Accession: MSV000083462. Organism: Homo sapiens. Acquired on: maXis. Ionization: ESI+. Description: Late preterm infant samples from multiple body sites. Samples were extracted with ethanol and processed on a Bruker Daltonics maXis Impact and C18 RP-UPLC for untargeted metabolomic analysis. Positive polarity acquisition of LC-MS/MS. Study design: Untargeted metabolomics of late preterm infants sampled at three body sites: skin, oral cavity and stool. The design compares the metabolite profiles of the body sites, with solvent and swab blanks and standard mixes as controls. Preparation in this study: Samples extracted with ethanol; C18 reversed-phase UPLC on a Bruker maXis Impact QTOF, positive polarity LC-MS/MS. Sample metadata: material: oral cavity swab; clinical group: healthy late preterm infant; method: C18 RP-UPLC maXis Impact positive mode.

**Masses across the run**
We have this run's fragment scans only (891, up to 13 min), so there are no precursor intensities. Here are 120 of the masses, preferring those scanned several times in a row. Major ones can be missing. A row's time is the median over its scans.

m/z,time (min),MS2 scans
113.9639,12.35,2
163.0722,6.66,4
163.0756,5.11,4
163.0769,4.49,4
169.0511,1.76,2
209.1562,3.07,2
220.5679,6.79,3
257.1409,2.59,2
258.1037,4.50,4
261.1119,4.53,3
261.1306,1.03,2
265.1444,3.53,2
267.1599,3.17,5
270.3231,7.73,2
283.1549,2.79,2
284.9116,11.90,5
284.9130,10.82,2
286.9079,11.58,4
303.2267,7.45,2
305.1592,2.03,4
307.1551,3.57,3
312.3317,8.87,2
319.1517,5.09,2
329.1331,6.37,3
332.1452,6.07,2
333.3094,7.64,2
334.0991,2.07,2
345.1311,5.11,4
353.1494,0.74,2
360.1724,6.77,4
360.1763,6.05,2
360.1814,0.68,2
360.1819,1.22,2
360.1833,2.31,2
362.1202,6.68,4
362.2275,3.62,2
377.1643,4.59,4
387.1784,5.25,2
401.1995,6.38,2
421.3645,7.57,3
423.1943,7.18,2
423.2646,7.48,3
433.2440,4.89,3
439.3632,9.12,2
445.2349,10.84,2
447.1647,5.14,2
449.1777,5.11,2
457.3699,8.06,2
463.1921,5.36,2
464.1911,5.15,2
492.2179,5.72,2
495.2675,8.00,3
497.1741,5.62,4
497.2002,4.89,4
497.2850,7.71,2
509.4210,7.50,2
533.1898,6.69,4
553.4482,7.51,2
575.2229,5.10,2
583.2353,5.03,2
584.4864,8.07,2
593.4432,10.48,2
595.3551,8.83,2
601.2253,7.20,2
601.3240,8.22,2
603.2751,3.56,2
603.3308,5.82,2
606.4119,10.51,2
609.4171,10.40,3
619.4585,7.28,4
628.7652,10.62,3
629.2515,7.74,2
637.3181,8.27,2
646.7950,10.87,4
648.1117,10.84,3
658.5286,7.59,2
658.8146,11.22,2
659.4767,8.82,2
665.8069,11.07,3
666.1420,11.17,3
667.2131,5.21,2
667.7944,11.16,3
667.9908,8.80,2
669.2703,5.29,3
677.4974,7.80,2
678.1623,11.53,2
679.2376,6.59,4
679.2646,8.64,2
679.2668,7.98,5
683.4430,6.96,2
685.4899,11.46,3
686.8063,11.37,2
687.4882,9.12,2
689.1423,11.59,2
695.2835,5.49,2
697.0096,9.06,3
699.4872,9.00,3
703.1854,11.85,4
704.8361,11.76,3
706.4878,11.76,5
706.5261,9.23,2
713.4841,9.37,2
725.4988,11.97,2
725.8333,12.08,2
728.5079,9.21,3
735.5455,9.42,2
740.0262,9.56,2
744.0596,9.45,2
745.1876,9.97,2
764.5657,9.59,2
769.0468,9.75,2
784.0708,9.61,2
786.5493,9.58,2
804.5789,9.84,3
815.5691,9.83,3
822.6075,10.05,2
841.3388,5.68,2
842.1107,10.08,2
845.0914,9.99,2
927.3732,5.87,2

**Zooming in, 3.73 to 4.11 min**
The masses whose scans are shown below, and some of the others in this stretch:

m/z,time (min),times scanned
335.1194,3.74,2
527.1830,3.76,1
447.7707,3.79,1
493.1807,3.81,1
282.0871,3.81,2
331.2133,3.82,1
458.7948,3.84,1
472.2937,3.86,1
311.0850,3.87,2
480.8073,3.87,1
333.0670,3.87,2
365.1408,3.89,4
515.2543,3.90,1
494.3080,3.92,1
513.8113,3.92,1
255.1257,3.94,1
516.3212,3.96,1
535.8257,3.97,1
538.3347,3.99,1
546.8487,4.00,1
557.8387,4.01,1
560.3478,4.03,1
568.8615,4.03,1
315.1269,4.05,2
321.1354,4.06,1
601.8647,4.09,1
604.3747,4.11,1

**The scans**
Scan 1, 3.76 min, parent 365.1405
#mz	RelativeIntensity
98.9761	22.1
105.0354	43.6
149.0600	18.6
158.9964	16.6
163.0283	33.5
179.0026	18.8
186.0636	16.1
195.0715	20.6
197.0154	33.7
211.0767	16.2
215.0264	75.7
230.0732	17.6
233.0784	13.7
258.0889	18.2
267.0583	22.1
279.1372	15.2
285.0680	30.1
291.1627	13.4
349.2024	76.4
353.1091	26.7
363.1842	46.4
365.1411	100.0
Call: Best ion formula, uncertain: C20H22NaO5+. A better scan would help confirm this. Some main peaks are unassigned, so the spectrum may be mixed.

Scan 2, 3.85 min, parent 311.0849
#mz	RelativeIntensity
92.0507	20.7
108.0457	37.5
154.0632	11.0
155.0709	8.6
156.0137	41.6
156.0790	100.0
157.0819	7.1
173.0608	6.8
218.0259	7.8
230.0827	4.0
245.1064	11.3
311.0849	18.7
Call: Tentatively Sulfadimethoxine, COc1cc(NS(=O)(=O)c2ccc(N)cc2)nc(OC)n1 (C12H14N4O4S, [M+H]+). Estimated probability 0.66. Likely class: Benzene and substituted derivatives. A better scan would help confirm this.
Chance of each structure for C12H14N4O4S [M+H]+: Sulfadimethoxine, COc1cc(NS(=O)(=O)c2ccc(N)cc2)nc(OC)n1 66% | sulphamoprine, COc1cc(OC)nc(NS(=O)(=O)c2ccc(N)cc2)n1 8% | Sulfadoxine, COc1ncnc(NS(=O)(=O)c2ccc(N)cc2)c1OC 4% | not listed 22%
Peaks: 311.0849 = C12H15N4O4S+ precursor | 245.1064 = C12H13N4O2+ loss of H2O2S | 155.0709 = C8H11O3+ | 108.0457 = C6H6NO+ | 92.0507 = C6H6N+

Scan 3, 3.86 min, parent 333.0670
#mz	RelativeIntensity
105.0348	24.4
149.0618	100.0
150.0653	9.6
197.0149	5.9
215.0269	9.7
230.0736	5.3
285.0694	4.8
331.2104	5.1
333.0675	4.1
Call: Comes out with scan 2, and the two masses fit one molecule, C12H14N4O4S, as [M+H]+ there and [M+Na]+ here. Tentatively Sulfadimethoxine, COc1cc(NS(=O)(=O)c2ccc(N)cc2)nc(OC)n1 (C12H14N4O4S, [M+Na]+). Another ion of the same compound would help confirm this. Estimated probability 0.64.
Peaks: 230.0736 = C10H13N3NaS+ | 105.0348 = C7H5O+

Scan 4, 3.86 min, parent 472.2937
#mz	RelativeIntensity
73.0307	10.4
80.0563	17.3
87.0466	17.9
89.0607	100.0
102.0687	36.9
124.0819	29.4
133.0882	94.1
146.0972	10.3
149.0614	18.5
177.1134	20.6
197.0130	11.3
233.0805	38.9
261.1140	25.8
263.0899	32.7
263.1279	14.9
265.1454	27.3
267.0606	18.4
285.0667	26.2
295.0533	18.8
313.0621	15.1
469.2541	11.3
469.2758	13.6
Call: Best ion formula, uncertain: C24H42NO8+. A better scan would help confirm this. Estimated probability 0.74.
Peaks: 265.1454 = C15H21O4+ | 233.0805 = C13H13O4+ | 177.1134 = C8H17O4+ | 149.0614 = C9H9O2+ | 146.0972 = C10H12N+ | 89.0607 = C4H9O2+

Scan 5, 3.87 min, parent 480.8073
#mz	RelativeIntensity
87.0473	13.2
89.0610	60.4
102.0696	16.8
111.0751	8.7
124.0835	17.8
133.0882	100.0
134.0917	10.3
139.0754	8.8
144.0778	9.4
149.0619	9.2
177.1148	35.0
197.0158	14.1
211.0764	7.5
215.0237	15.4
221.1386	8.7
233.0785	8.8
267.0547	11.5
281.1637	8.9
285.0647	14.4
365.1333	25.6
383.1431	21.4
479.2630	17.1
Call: Low-mass fragments fit 89.0610 C4H9O2+. Formula: undetermined. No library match.

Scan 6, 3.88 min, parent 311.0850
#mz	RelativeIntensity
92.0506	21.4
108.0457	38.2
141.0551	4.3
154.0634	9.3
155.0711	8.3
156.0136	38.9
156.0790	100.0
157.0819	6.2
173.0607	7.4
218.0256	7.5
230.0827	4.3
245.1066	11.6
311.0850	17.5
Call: Tentatively Sulfadimethoxine, COc1cc(NS(=O)(=O)c2ccc(N)cc2)nc(OC)n1 (C12H14N4O4S, [M+H]+). Estimated probability 0.67. Likely class: Benzene and substituted derivatives. A better scan would help confirm this.
Chance of each structure for C12H14N4O4S [M+H]+: Sulfadimethoxine, COc1cc(NS(=O)(=O)c2ccc(N)cc2)nc(OC)n1 67% | sulphamoprine, COc1cc(OC)nc(NS(=O)(=O)c2ccc(N)cc2)n1 8% | Sulfadoxine, COc1ncnc(NS(=O)(=O)c2ccc(N)cc2)c1OC 4% | not listed 21%
Peaks: 311.0850 = C12H15N4O4S+ precursor | 245.1066 = C12H13N4O2+ loss of H2O2S | 155.0711 = C8H11O3+ | 141.0551 = C7H9O3+ | 108.0457 = C6H6NO+ | 92.0506 = C6H6N+

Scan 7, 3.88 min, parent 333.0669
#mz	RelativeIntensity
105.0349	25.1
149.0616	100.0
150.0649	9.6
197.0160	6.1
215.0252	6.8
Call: Appears at about the same time as scan 2, and together they fit one molecule, C12H14N4O4S, as [M+H]+ there and [M+Na]+ here. Tentatively Sulfadimethoxine, COc1cc(NS(=O)(=O)c2ccc(N)cc2)nc(OC)n1 (C12H14N4O4S, [M+Na]+). Estimated probability 0.64. Likely class: Benzene and substituted derivatives. Another ion of the same compound would help confirm this.
Peaks: 105.0349 = C7H5O+

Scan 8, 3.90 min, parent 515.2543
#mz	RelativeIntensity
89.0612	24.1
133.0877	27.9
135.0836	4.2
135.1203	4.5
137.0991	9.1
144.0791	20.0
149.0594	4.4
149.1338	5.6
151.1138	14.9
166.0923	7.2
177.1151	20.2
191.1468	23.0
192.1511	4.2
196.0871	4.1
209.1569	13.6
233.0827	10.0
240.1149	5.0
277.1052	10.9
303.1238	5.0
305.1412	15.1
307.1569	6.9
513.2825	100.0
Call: Best ion formula, uncertain: C25H39O11+.

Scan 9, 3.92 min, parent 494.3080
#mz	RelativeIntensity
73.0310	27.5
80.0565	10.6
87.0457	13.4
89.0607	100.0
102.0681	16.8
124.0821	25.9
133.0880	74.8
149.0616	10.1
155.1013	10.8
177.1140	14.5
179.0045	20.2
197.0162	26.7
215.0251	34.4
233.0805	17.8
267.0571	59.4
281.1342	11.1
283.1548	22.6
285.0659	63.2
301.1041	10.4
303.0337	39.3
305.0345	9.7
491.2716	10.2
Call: Low-mass fragments fit 89.0607 C4H9O2+, 87.0457 C4H7O2+. Formula: undetermined. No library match.

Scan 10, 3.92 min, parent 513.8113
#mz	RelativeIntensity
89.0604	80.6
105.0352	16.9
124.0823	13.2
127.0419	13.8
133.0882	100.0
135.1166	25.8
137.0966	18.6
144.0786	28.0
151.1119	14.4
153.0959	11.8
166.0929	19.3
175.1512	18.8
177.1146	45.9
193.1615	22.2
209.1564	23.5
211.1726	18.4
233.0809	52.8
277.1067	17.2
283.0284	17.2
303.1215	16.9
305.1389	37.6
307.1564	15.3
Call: Low-mass fragments fit 89.0604 C4H9O2+. Formula: undetermined. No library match.

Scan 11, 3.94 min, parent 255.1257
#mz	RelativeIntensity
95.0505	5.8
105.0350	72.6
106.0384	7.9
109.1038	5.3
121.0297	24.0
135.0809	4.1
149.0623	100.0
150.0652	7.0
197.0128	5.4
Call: The ion is C13H19O5+. Some main peaks are unassigned, so the spectrum may be mixed.

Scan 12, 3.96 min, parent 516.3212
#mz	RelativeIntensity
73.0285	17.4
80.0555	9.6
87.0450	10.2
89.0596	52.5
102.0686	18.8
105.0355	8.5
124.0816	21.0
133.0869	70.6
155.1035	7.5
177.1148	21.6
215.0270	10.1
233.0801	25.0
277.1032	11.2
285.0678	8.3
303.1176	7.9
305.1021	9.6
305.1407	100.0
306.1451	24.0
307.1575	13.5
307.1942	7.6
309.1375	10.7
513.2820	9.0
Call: Best ion formula, uncertain: C26H46NO9+. A better scan would help confirm this. Estimated probability 0.69.
Peaks: 307.1942 = C18H27O4+ | 233.0801 = C13H13O4+ | 133.0869 = C6H13O3+ | 105.0355 = C7H5O+ | 89.0596 = C4H9O2+ | 87.0450 = C4H7O2+ | 73.0285 = C3H5O2+

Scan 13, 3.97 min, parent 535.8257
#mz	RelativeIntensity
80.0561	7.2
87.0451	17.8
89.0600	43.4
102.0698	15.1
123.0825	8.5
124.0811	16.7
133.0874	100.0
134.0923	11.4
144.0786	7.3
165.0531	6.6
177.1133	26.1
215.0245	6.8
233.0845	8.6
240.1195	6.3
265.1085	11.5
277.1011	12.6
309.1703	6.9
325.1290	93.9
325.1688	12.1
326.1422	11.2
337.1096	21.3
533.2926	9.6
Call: Low-mass fragments fit 123.0825 C8H11O+, 89.0600 C4H9O2+, 87.0451 C4H7O2+. Formula: undetermined. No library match.

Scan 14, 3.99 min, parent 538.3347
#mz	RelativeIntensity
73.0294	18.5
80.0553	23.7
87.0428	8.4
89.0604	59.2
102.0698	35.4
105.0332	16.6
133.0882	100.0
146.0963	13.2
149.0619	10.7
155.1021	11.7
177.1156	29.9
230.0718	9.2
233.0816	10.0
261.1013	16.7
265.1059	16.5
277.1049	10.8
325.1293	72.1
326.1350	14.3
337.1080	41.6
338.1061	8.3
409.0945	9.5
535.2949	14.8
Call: Low-mass fragments fit 89.0604 C4H9O2+, 87.0428 C4H7O2+, 73.0294 C3H5O2+. Formula: undetermined. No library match.

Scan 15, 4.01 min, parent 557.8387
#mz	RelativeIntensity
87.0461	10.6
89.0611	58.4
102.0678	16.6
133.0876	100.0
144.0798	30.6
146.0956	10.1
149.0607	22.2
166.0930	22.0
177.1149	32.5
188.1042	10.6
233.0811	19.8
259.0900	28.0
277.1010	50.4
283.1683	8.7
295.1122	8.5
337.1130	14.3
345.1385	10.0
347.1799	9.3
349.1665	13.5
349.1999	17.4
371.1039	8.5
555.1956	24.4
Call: Low-mass fragments fit 89.0611 C4H9O2+, 87.0461 C4H7O2+. Formula: undetermined. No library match.

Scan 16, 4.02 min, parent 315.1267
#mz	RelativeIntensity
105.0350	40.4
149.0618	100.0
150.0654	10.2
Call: [M+H]+ of C18H18O5; probably Diethylene glycol dibenzoate, O=C(OCCOCCOC(=O)c1ccccc1)c1ccccc1 or a near isomer. Estimated probability 0.89.
Chance of each structure for C18H18O5 [M+H]+: Diethylene glycol dibenzoate, O=C(OCCOCCOC(=O)c1ccccc1)c1ccccc1 48% | not listed 52%
Peaks: 149.0618 = C9H9O2+ | 105.0350 = C7H5O+

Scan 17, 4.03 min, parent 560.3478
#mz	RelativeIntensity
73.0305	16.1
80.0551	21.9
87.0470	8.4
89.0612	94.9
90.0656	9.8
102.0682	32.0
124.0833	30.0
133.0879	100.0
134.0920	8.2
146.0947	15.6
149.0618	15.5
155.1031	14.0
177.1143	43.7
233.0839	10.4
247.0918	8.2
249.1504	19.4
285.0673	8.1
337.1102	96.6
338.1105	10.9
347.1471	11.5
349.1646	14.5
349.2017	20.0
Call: Low-mass fragments fit 89.0612 C4H9O2+, 73.0305 C3H5O2+. Formula: undetermined. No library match.

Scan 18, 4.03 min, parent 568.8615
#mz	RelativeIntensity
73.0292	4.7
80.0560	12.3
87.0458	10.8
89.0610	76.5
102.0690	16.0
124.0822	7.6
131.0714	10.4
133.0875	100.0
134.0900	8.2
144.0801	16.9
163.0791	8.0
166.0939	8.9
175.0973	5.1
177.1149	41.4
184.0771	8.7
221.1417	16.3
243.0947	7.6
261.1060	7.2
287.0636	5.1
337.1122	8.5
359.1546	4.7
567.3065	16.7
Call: Low-mass fragments fit 89.0610 C4H9O2+, 87.0458 C4H7O2+. Formula: undetermined. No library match.

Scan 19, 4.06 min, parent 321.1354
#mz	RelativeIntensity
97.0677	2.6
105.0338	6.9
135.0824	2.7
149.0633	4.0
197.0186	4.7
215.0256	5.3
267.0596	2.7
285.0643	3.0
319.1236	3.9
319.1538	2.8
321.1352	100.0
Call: Best ion formula, uncertain: C17H21O6+. A better scan would help confirm this.

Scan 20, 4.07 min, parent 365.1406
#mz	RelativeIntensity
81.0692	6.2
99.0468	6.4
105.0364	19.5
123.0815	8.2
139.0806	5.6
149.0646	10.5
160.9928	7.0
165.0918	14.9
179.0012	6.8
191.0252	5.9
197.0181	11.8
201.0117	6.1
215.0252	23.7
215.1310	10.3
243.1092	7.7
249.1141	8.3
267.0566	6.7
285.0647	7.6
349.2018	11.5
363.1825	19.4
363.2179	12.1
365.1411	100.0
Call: Best ion formula, uncertain: C20H22NaO5+. A better scan would help confirm this.

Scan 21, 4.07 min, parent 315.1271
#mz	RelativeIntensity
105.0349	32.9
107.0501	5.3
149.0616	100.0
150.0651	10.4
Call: [M+H]+ of C18H18O5; probably Diethylene glycol dibenzoate, O=C(OCCOCCOC(=O)c1ccccc1)c1ccccc1 or a near isomer. Estimated probability 0.89.
Chance of each structure for C18H18O5 [M+H]+: Diethylene glycol dibenzoate, O=C(OCCOCCOC(=O)c1ccccc1)c1ccccc1 48% | not listed 52%
Peaks: 149.0616 = C9H9O2+ | 107.0501 = C7H7O+ | 105.0349 = C7H5O+

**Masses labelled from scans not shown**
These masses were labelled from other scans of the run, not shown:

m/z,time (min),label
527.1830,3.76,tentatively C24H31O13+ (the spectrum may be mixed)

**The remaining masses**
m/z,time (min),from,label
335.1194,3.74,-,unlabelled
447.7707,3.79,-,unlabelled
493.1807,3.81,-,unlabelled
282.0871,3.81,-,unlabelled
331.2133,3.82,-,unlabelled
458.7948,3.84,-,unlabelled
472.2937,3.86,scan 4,"tentatively C24H42NO8+, in a PEG-type series, so probably a contaminant"
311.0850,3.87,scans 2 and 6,"tentatively Sulfadimethoxine, C12H14N4O4S [M+H]+, often an added standard"
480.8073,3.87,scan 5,unlabelled
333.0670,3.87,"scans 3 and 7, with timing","probably [M+Na]+ of the molecule that gives 311.0850 (tentatively Sulfadimethoxine), often an added standard"
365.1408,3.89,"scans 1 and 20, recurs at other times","tentatively C20H22NaO5+ (the spectrum may be mixed) (perhaps background, or a peak's tail)"
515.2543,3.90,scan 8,tentatively C25H39O11+
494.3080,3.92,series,"probably an ethoxylated polymer, in a series 44.026 Da apart in neutral mass"
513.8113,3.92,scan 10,unlabelled
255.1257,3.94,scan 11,probably C13H19O5+ (the spectrum may be mixed)
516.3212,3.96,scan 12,"tentatively C26H46NO9+, in a PEG-type series, so probably a contaminant"
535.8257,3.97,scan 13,unlabelled
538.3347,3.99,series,"probably an ethoxylated polymer, in a series 44.026 Da apart in neutral mass"
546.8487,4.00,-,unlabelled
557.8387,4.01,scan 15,unlabelled
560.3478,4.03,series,"probably an ethoxylated polymer, in a series 44.026 Da apart in neutral mass"
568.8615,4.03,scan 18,unlabelled
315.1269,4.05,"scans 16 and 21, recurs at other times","likely Diethylene glycol dibenzoate or an isomer, C18H18O5 [M+H]+, usually a lab contaminant (perhaps background, or a peak's tail)"
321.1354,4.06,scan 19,tentatively C17H21O6+
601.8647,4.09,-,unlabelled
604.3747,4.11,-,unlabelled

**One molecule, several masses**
- At 3.87 min, 2 masses probably come from one molecule, tentatively Sulfadimethoxine (C12H14N4O4S), often an added standard: 311.0850 [M+H]+ and 333.0670 [M+Na]+.